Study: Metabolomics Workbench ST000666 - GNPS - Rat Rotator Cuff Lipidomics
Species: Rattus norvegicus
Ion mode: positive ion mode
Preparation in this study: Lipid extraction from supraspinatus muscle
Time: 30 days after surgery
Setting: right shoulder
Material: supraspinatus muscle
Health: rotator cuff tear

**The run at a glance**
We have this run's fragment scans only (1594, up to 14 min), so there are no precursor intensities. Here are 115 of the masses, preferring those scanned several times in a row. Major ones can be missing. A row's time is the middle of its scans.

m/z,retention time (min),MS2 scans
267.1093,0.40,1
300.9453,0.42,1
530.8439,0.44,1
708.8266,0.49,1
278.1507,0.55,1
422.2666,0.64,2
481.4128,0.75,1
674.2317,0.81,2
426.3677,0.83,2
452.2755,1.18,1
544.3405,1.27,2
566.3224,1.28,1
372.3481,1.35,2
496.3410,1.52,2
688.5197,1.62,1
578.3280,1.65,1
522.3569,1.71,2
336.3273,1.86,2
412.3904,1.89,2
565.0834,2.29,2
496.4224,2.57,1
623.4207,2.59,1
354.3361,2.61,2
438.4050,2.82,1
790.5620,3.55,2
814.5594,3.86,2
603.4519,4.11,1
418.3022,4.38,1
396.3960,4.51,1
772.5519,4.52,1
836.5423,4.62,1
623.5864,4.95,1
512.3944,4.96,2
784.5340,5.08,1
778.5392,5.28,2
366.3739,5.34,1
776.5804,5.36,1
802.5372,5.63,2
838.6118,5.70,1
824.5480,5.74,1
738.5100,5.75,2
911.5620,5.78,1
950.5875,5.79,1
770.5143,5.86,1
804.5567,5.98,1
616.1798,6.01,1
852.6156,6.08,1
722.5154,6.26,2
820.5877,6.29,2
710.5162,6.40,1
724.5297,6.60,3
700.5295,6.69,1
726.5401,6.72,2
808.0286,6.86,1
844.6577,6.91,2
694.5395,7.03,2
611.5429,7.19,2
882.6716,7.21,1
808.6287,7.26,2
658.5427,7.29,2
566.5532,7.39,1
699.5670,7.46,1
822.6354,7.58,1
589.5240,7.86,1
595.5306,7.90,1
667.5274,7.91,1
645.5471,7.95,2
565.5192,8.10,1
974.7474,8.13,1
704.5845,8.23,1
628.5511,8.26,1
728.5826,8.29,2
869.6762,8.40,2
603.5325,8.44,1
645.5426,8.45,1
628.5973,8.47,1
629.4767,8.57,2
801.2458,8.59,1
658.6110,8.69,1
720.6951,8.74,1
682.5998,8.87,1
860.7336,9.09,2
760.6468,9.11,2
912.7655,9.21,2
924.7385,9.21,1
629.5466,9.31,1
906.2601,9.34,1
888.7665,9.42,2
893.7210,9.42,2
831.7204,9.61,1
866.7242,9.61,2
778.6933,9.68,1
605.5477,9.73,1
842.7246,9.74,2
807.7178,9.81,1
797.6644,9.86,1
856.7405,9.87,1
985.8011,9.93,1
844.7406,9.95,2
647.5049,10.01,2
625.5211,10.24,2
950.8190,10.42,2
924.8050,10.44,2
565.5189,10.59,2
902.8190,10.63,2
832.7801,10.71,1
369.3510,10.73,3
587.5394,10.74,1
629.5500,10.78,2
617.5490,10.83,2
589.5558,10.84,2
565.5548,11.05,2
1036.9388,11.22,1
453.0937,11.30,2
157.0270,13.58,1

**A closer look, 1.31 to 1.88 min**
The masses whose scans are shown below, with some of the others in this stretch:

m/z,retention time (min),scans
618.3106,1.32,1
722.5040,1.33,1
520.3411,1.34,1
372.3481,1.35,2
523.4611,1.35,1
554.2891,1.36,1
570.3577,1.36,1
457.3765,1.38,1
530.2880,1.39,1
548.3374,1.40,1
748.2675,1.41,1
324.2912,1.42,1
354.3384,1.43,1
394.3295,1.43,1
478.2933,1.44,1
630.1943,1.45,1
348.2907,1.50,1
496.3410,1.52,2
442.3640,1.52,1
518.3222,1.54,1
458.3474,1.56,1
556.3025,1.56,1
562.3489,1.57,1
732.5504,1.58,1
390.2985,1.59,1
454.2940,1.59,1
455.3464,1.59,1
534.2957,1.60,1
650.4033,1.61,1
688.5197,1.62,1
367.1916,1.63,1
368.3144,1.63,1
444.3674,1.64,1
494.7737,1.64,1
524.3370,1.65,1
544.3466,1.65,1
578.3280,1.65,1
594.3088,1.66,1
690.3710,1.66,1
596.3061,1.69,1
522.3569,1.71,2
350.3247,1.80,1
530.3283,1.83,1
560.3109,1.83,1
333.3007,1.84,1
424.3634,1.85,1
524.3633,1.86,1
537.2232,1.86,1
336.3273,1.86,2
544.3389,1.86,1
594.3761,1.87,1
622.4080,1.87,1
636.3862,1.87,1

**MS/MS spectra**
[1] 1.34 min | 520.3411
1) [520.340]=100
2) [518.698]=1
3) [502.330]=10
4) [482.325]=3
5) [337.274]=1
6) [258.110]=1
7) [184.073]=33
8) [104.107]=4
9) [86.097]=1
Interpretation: LPC 18:2, C26H50NO7P, [M+H]+; lysophosphatidylcholine by its class-specific fragments.
Peak assignments: 104.107 C5H14NO+; 184.073 C5H15NO4P+; 482.325 C23H49NO7P+ (C3H2 lost); 502.330 C26H49NO6P+ (H2O lost); 520.340 C26H51NO7P+ (precursor)

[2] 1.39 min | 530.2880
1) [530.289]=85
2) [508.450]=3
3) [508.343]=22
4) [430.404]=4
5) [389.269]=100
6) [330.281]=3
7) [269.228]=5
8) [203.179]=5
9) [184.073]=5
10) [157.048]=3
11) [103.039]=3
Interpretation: Composition C26H45NO8P+; not identified further.
Peak assignments: 184.073 C5H15NO4P+; 203.179 C15H23+; 389.269 C24H37O4+; 530.289 C26H45NO8P+ (precursor)

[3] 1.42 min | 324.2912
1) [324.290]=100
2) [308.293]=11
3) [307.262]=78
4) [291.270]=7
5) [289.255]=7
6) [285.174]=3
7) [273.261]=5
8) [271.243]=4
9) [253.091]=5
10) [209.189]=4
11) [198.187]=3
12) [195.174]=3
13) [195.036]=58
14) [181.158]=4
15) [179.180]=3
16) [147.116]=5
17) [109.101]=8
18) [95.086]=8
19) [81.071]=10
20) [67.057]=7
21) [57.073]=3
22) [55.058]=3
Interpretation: Composition C20H38NO2+; not identified further.
Peak assignments: 81.071 C6H9+; 95.086 C7H11+; 109.101 C8H13+; 147.116 C11H15+; 271.243 C20H31+ (2 H2O + NH3 lost); 307.262 C20H35O2+ (NH3 lost); 324.290 C20H38NO2+ (precursor)

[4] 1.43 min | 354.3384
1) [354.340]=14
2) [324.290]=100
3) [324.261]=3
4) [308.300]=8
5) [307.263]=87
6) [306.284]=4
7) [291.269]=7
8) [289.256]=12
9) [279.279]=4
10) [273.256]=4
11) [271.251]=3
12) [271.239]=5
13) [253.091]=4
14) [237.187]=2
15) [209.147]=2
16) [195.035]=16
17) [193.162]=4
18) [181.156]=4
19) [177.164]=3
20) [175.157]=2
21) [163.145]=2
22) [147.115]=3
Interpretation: Tentative composition C22H44NO2+. Some main peaks are unassigned, so the spectrum may be mixed.

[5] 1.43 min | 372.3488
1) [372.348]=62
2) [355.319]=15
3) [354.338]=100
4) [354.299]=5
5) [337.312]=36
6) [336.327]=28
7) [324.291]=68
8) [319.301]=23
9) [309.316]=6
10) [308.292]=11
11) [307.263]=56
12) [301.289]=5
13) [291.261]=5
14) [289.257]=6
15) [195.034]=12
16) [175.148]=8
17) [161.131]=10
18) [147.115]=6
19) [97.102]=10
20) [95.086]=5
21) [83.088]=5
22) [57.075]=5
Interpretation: Composition C22H46NO3+; not identified further. A better scan would help confirm this.
Peak assignments: 95.086 C7H11+; 97.102 C7H13+; 175.148 C13H19+; 301.289 C22H37+; 309.316 C21H41O+ (CH5NO2 lost); 319.301 C22H39O+ (2 H2O + NH3 lost); 324.291 C20H38NO2+; 336.327 C22H42NO+ (2 H2O lost); 337.312 C22H41O2+ (H2O + NH3 lost); 354.338 C22H44NO2+ (H2O lost); 355.319 C22H43O3+ (NH3 lost); 372.348 C22H46NO3+ (precursor)

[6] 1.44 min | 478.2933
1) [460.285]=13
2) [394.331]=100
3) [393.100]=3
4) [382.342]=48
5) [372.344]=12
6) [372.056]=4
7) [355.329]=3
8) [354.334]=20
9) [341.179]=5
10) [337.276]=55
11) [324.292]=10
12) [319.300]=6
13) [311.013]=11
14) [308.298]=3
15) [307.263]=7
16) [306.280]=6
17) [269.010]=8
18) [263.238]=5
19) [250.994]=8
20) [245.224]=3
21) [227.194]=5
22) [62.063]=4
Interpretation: lysophosphatidylethanolamine; LPE 18:2; C23H44NO7P; [M+H]+.
Peak assignments: 263.238 C18H31O+; 306.280 C20H36NO+; 307.263 C20H35O2+; 319.300 C22H39O+; 324.292 C20H38NO2+; 337.276 C21H37O3+; 460.285 C23H43NO6P+ (H2O lost)

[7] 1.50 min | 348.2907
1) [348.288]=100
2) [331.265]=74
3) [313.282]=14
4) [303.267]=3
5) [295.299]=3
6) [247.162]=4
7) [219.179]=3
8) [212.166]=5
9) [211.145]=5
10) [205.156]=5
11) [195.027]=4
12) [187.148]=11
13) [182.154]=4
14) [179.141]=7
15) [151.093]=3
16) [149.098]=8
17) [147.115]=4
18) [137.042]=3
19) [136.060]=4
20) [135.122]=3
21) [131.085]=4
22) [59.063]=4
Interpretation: Composition C22H38NO2+; not identified further.
Peak assignments: 131.085 C10H11+; 182.154 C11H20NO+; 187.148 C14H19+; 212.166 C12H22NO2+; 303.267 C21H35O+ (CH3NO lost); 331.265 C22H35O2+ (NH3 lost); 348.288 C22H38NO2+ (precursor)

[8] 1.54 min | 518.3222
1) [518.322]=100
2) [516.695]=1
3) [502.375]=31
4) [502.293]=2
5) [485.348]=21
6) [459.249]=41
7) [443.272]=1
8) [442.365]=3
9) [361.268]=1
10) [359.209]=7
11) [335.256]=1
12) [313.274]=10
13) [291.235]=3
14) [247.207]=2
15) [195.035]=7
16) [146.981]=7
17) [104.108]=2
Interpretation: A weak lead: LPC 16:0, C24H50NO7P, [M+Na]+.

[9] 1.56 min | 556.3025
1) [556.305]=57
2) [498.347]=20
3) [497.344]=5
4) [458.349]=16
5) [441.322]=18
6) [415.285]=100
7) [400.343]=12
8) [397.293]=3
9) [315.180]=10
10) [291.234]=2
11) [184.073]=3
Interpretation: Composition C28H47NO8P+; not identified further. Likely class: Glycerophospholipids.
Peak assignments: 415.285 C26H39O4+; 556.305 C28H47NO8P+ (precursor)

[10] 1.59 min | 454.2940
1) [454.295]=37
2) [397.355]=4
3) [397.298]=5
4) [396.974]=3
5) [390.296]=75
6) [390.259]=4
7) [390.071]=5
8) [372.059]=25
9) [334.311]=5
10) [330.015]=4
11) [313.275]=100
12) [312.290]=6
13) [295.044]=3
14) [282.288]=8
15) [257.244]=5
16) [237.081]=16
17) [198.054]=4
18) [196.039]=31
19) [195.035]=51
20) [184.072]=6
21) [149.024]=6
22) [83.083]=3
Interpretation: Tentative composition C21H45NO7P+.

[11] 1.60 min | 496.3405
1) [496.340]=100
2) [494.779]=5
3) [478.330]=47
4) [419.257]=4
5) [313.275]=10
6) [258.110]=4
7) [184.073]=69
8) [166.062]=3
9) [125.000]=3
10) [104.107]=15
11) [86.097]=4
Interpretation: Appears at about the same time as scan 8, and the two masses fit one molecule, C24H50NO7P, as [M+Na]+ there and [M+H]+ here. lysophosphatidylcholine; LPC 16:0; C24H50NO7P; [M+H]+.
Peak assignments: 86.097 C5H12N+; 104.107 C5H14NO+; 125.000 C2H6O4P+; 184.073 C5H15NO4P+; 258.110 C8H21NO6P+; 313.275 C19H37O3+; 419.257 C21H40O6P+; 478.330 C24H49NO6P+ (H2O lost); 496.340 C24H51NO7P+ (precursor)

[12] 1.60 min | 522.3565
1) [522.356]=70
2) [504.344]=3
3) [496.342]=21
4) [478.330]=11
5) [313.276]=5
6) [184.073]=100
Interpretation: Composition C26H53NO7P+; not identified further.
Peak assignments: 184.073 C5H15NO4P+; 313.276 C19H37O3+; 478.330 C24H49NO6P+ (C2H4O lost); 496.342 C24H51NO7P+ (C2H2 lost); 522.356 C26H53NO7P+ (precursor)

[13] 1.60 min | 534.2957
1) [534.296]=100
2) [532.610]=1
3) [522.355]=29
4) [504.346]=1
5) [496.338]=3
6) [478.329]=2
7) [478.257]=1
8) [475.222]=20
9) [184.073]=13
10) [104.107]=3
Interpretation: Appears at about the same time as scan 8, and together they fit one molecule, C24H50NO7P, as [M+Na]+ there and [M+K]+ here. That would make the ion C24H50KNO7P+.
Peak assignments: 104.107 C5H14NO+; 475.222 C21H41KO7P+ (C3H9N lost); 478.329 C24H49NO6P+ (HKO lost); 534.296 C24H50KNO7P+ (precursor)

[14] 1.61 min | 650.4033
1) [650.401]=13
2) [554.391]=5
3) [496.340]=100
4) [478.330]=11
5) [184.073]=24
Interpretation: A weak lead: PC 24:2;O2, C32H60NO10P, [M+H]+.
Peak assignments: 184.073 C5H15NO4P+; 478.330 C24H49NO6P+; 650.401 C32H61NO10P+ (precursor)

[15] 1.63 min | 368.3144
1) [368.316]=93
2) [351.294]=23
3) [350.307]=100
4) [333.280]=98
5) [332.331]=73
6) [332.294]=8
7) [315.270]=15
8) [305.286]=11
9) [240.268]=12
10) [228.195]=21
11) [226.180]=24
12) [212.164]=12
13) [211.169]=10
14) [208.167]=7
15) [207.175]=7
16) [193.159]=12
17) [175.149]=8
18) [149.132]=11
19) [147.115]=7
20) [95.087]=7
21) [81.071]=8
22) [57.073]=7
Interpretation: C22H42NO3+; most likely C22H41NO3 as [M+H]+. No structure assigned.
Peak assignments: 81.071 C6H9+; 149.132 C11H17+; 175.149 C13H19+; 193.159 C13H21O+; 207.175 C14H23O+; 211.169 C13H23O2+; 212.164 C12H22NO2+; 226.180 C13H24NO2+; 228.195 C13H26NO2+; 240.268 C16H34N+; 305.286 C21H37O+ (CH5NO2 lost); 315.270 C22H35O+ (2 H2O + NH3 lost); 332.294 C22H38NO+ (2 H2O lost); 333.280 C22H37O2+ (H2O + NH3 lost); 350.307 C22H40NO2+ (H2O lost); 368.316 C22H42NO3+ (precursor)

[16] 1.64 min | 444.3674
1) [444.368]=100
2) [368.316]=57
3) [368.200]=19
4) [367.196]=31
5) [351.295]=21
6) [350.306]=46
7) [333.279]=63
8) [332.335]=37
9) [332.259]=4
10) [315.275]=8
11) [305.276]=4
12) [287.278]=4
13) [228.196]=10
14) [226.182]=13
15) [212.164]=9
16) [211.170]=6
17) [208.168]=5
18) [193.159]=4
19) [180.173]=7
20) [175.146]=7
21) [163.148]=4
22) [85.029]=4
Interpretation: Small ions: 163.148 C12H19+. Formula candidates: C25H50NO5+, score 0.18.

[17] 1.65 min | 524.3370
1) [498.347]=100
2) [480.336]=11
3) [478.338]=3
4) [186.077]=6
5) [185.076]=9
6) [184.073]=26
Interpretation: Tentative composition C25H51NO8P+. Some main peaks are unassigned, so the spectrum may be mixed.

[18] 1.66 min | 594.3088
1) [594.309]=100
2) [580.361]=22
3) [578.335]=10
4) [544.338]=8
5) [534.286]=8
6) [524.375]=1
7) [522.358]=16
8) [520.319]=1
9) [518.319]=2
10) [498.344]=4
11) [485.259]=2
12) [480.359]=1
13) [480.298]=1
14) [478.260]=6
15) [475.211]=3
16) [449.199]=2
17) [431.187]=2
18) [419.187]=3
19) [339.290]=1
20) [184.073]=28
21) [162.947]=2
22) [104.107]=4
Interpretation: Precursor loses C2H4O2 to 534.286. Small ions: 104.107 C5H14NO+.

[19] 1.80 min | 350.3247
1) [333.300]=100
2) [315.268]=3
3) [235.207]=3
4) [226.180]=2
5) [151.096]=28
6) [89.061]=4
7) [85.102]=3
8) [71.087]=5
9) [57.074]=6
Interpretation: Tentatively 2-[2-(2-tridecoxyethoxy)ethoxy]ethanol, CCCCCCCCCCCCCOCCOCCOCCO or a related isomer (C19H40O4, [M+NH4]+).
Peak assignments: 151.096 C6H15O4+; 333.300 C19H41O4+ (NH3 lost)
Structure candidates for C19H40O4 [M+NH4]+, most likely first: 2-[2-(2-tridecoxyethoxy)ethoxy]ethanol, CCCCCCCCCCCCCOCCOCCOCCO (35%); 2-[2-[2-(11-methyldodecoxy)ethoxy]ethoxy]ethanol, CC(C)CCCCCCCCCCOCCOCCOCCO (5%); none of these (60%)

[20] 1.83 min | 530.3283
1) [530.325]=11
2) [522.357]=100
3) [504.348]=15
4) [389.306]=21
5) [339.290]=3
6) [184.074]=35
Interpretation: Tentative composition C27H49NO7P+. A better scan would help confirm this. Some main peaks are unassigned, so the spectrum may be mixed.

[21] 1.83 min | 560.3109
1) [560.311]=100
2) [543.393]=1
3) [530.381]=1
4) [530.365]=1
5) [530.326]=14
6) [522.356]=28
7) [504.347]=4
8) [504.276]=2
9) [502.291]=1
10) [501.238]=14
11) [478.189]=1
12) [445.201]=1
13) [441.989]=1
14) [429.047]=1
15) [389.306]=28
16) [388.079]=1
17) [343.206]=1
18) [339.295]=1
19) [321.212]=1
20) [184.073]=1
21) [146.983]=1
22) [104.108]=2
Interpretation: A weak lead: LPC 18:1, C26H52NO7P, [M+K]+. Another ion of the same compound would help confirm this.
Peak assignments: 104.108 C5H14NO+; 389.306 C25H41O3+; 501.238 C23H43KO7P+ (C3H9N lost); 504.347 C26H51NO6P+ (HKO lost); 560.311 C26H52KNO7P+ (precursor)

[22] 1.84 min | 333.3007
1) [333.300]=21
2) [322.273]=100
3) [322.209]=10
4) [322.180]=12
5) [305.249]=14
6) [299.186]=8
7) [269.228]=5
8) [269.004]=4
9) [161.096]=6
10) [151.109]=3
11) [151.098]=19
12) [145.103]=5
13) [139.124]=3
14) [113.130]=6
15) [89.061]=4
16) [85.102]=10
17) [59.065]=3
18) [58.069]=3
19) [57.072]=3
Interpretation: Appears at about the same time as scan 19, and the two masses fit one molecule, C19H40O4, as [M+NH4]+ there and [M+H]+ here. So this ion is probably C19H41O4+.

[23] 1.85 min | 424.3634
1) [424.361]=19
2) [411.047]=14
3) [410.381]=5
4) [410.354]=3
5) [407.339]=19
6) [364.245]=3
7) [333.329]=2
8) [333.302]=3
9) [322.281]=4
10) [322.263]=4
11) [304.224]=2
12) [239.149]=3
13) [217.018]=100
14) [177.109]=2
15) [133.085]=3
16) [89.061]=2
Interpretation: Tentative composition C22H50NO6+.

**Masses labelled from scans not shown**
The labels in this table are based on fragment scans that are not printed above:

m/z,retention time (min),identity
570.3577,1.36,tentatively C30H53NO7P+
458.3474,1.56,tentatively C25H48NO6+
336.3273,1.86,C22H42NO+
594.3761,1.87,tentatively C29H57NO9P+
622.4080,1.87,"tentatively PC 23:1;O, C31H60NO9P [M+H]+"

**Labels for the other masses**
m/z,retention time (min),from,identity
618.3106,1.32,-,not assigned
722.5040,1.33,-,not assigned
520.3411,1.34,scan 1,"LPC 18:2, C26H50NO7P [M+H]+"
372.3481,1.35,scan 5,probably C22H46NO3+
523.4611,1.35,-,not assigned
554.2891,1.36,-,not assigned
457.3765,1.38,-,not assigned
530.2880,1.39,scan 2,C26H45NO8P+
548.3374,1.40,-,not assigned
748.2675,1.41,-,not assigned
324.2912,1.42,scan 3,C20H38NO2+
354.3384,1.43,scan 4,tentatively C22H44NO2+ (the spectrum may be mixed)
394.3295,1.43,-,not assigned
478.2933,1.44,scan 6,"LPE 18:2, C23H44NO7P [M+H]+"
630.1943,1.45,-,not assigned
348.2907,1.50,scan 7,C22H38NO2+
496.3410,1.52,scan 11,"LPC 16:0, C24H50NO7P [M+H]+"
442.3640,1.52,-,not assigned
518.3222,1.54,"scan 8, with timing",probably [M+Na]+ of the molecule that gives 496.3410 (LPC 16:0)
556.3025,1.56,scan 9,C28H47NO8P+
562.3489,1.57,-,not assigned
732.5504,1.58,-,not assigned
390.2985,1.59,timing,probably [M+Na]+ of the molecule that gives 368.3144 (C22H41NO3)
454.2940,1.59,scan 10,tentatively C21H45NO7P+
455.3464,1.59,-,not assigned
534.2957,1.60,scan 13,tentatively C24H50KNO7P+
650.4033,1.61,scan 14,"tentatively PC 24:2;O2, C32H60NO10P [M+H]+"
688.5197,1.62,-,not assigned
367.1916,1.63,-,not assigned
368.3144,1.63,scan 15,probably C22H41NO3 [M+H]+
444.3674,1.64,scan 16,not assigned
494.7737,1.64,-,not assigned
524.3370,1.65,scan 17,tentatively C25H51NO8P+ (the spectrum may be mixed)
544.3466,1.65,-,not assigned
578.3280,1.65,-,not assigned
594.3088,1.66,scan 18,not assigned
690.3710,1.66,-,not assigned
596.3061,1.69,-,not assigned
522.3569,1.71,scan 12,C26H53NO7P+
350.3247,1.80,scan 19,"tentatively 2-[2-(2-tridecoxyethoxy)ethoxy]ethanol or an isomer, C19H40O4 [M+NH4]+, usually a lab contaminant"
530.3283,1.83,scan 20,tentatively C27H49NO7P+ (the spectrum may be mixed)
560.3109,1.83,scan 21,"tentatively LPC 18:1, C26H52NO7P [M+K]+"
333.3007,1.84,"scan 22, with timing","probably [M+H]+ of the molecule that gives 350.3247 (tentatively 2-[2-(2-tridecoxyethoxy)ethoxy]ethanol or an isomer), usually a lab contaminant"
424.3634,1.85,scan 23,tentatively C22H50NO6+
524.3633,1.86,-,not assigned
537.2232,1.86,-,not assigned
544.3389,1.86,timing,probably [M+Na]+ of the molecule that gives 560.3109 (tentatively LPC 18:1)
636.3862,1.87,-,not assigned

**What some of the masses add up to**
- At 1.52 min, 2 masses probably come from one molecule, LPC 16:0 (C24H50NO7P): 496.3410 [M+H]+ and 518.3222 [M+Na]+.
- At 1.63 min, 2 masses probably come from one molecule, C22H41NO3: 368.3144 [M+H]+ and 390.2985 [M+Na]+.
- At 1.80 min, 2 masses probably come from one molecule, tentatively 2-[2-(2-tridecoxyethoxy)ethoxy]ethanol or an isomer (C19H40O4), usually a lab contaminant: 350.3247 [M+NH4]+ and 333.3007 [M+H]+.
- At 1.83 min, 2 masses probably come from one molecule, tentatively LPC 18:1 (C26H52NO7P): 560.3109 [M+K]+ and 544.3389 [M+Na]+.